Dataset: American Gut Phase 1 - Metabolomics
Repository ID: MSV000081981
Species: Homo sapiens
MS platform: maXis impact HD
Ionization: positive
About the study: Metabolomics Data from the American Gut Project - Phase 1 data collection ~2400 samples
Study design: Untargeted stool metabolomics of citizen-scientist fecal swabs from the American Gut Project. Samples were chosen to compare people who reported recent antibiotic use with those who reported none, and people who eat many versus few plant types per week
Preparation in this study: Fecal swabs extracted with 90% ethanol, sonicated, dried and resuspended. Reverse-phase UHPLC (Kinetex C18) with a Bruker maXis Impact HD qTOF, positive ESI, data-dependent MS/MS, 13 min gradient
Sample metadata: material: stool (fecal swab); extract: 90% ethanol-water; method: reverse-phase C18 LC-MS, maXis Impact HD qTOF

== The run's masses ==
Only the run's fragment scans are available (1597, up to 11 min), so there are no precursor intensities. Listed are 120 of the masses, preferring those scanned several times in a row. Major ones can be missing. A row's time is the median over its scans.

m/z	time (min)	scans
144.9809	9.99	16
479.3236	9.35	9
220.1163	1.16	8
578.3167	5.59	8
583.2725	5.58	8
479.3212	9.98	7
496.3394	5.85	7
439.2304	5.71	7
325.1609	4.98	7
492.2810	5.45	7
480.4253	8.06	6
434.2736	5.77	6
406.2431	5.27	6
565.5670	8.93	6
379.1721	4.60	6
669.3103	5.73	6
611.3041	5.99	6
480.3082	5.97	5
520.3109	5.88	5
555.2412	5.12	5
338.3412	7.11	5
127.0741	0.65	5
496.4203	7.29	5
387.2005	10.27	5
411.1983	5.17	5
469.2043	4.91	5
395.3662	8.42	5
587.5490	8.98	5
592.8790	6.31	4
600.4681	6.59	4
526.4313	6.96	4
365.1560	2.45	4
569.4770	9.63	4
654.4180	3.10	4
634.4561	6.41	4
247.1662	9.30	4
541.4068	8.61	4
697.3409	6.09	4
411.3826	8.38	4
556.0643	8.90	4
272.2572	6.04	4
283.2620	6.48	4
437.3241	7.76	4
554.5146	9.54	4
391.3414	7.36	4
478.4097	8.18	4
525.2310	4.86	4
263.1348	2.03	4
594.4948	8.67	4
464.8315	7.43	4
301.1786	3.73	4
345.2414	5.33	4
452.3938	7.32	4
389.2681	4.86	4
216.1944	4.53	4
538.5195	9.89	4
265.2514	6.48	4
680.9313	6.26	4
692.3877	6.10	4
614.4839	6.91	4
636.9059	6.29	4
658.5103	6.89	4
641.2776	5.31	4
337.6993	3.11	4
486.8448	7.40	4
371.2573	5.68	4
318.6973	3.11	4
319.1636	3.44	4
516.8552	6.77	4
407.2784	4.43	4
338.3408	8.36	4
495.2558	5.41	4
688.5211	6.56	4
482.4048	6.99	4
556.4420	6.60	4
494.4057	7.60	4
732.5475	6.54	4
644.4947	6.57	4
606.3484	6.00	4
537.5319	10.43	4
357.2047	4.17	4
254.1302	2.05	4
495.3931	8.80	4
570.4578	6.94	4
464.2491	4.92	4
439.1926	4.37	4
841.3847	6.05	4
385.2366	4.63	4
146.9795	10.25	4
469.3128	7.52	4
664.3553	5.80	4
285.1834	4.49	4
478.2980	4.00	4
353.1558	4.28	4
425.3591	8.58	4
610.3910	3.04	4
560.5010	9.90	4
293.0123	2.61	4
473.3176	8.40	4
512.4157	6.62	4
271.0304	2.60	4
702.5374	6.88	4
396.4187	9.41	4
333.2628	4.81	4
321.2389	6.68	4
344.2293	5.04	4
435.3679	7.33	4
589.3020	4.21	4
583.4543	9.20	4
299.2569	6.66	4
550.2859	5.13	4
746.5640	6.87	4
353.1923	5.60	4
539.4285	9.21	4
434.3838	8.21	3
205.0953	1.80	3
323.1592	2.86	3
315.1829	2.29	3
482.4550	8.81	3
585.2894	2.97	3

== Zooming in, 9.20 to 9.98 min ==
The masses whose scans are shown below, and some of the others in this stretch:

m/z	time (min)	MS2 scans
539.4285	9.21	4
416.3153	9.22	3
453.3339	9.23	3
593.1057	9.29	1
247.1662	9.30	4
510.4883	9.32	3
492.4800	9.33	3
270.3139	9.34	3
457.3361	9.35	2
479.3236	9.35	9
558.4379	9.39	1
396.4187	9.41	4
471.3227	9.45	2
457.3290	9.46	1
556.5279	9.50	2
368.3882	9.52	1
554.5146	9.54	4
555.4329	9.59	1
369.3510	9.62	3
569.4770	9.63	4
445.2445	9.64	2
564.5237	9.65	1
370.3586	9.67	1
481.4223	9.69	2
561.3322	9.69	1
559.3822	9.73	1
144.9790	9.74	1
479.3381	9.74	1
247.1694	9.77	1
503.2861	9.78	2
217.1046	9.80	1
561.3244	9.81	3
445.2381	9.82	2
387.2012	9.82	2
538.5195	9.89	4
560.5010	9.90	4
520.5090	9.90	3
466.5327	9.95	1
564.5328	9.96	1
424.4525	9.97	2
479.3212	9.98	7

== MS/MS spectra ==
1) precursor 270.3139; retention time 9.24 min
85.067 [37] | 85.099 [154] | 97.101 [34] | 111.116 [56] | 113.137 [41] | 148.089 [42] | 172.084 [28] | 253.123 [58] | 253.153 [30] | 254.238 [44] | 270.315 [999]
Tentative composition C18H40N+. A better scan would help confirm this.

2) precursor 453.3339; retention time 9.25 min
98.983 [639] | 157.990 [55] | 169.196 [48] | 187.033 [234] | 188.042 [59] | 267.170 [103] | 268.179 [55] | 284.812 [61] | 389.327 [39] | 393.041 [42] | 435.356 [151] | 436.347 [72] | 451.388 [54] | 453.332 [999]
Tentative composition C30H45O3+. A better scan would help confirm this. Much of the strong signal is not assigned to this ion.

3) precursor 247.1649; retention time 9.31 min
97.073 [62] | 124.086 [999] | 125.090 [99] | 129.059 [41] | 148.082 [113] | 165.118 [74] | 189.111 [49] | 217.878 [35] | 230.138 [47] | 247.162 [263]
Tentative composition C12H19N6+. A better scan would help confirm this. Estimated probability 0.90.
Annotated peaks:
124.086 C6H10N3+

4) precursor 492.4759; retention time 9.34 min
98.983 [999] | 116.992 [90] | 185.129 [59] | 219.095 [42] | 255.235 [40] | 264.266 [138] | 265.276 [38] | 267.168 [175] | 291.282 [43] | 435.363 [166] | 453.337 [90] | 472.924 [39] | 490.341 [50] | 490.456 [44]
The ion is C32H62NO2+. A better scan would help confirm this. Much of the strong signal is not assigned to this ion.

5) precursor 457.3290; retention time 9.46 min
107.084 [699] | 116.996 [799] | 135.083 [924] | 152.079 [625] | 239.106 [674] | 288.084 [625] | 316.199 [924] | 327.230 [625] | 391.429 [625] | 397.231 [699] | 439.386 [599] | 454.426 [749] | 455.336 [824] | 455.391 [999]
Tentative composition C29H45O4+. A better scan would help confirm this.

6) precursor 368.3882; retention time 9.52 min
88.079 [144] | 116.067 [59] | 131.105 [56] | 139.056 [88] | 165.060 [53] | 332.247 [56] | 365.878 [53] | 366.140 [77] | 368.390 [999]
Tentative composition C24H50NO+. A better scan would help confirm this.

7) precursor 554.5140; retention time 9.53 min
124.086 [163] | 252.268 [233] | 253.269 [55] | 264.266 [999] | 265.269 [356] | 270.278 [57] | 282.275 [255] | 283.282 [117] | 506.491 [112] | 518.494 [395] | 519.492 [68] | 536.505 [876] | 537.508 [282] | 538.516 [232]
The ion is C34H68NO4+. A better scan would help confirm this.

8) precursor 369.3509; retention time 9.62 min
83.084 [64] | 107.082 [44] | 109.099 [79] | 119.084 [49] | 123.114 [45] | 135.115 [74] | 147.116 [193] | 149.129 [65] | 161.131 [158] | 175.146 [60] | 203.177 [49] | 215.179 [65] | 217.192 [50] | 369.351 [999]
The ion is C27H45+. A better scan would help confirm this.

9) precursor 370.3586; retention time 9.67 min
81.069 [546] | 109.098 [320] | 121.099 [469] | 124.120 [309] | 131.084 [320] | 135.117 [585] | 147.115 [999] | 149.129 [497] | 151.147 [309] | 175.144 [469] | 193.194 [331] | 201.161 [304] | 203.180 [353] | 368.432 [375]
Small ions: 135.117 C10H15+, 131.084 C10H11+, 81.069 C6H9+. No formula scored well. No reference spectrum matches.

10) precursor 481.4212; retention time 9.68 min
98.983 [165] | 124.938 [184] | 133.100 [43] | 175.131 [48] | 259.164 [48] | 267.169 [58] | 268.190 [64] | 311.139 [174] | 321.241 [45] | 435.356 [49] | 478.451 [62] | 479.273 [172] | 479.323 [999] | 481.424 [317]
Tentative composition C28H58NaO4+. This ion alone may not settle the call. Much of the strong signal is not assigned to this ion.

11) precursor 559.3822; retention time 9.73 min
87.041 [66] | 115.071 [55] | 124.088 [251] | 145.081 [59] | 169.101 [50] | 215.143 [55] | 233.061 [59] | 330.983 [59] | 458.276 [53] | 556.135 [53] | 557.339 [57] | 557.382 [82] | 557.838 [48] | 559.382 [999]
Small ions: 169.101 C13H13+. No formula scored well. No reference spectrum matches.

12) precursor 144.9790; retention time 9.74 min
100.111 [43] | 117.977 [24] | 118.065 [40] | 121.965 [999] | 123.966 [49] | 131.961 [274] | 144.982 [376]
Reads as inorganic or metal-containing ion. Estimated probability 0.80.

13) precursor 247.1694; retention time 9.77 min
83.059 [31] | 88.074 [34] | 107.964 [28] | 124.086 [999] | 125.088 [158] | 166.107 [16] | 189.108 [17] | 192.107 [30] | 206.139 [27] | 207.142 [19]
The ion is C16H23O2+. A better scan would help confirm this. Much of the strong signal is not assigned to this ion.

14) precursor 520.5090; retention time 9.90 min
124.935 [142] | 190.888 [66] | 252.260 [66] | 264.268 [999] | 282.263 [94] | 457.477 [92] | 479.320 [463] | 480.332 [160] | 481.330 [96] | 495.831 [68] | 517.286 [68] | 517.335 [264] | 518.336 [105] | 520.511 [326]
The ion is C34H66NO2+.

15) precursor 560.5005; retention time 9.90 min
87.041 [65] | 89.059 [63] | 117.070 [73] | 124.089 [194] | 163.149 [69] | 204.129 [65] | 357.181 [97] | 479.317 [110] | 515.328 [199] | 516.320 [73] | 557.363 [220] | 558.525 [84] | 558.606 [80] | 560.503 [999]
Tentative composition C36H66NO3+. A better scan would help confirm this.

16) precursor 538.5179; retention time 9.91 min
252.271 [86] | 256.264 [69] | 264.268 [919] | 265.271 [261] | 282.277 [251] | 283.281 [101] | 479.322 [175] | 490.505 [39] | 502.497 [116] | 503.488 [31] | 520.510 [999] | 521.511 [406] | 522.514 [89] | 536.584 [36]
The fragments point to ceramide: Cer 18:1;O2/16:0, C34H67NO3, [M+H]+. Double-bond positions are not determined.
Annotated peaks:
256.264 C16H34NO+
264.268 C18H34N+
282.277 C18H36NO+
502.497 C34H64NO+
520.510 C34H66NO2+

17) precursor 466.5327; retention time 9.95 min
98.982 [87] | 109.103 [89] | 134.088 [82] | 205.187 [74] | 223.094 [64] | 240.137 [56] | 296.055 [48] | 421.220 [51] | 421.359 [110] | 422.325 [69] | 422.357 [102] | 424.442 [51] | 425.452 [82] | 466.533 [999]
Tentative composition C32H68N+. A better scan would help confirm this.

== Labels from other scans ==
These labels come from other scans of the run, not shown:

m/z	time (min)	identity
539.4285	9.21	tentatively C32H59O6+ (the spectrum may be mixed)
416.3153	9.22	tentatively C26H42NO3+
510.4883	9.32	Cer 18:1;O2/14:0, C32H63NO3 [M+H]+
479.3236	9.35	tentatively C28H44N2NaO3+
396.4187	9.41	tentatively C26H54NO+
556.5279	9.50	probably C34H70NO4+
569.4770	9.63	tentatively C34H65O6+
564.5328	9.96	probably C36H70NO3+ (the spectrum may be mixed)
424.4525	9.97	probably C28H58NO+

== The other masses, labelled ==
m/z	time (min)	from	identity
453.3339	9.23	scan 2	tentatively C30H45O3+ (the spectrum may be mixed)
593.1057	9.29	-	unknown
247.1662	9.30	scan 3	tentatively C12H19N6+
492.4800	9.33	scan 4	probably C32H62NO2+ (the spectrum may be mixed)
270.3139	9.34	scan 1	tentatively C18H40N+
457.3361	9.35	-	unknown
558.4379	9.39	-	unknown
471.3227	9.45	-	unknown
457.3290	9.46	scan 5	tentatively C29H45O4+
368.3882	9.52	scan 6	tentatively C24H50NO+
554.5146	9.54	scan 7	probably C34H68NO4+
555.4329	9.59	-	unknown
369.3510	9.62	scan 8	probably C27H45+
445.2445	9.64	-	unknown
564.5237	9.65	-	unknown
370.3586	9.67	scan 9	unknown
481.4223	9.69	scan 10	tentatively C28H58NaO4+ (the spectrum may be mixed)
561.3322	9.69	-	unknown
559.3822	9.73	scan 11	unknown
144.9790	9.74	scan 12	probably an inorganic or metal-containing ion
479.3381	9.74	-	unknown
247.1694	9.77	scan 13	probably C16H23O2+ (the spectrum may be mixed)
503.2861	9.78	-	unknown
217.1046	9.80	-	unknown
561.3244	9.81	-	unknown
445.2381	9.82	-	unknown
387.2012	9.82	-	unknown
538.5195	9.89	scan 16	Cer 18:1;O2/16:0, C34H67NO3 [M+H]+
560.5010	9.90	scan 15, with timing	tentatively C36H66NO3+, though it may just be [M+Na]+ of the molecule that gives 538.5195 (Cer 18:1;O2/16:0)
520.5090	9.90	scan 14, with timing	probably [M+H-H2O]+ of the molecule that gives 538.5195 (Cer 18:1;O2/16:0)
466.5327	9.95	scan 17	tentatively C32H68N+
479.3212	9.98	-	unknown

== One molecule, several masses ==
- At 9.89 min, 2 masses probably come from one molecule, Cer 18:1;O2/16:0 (C34H67NO3): 538.5195 [M+H]+ and 520.5090 [M+H-H2O]+.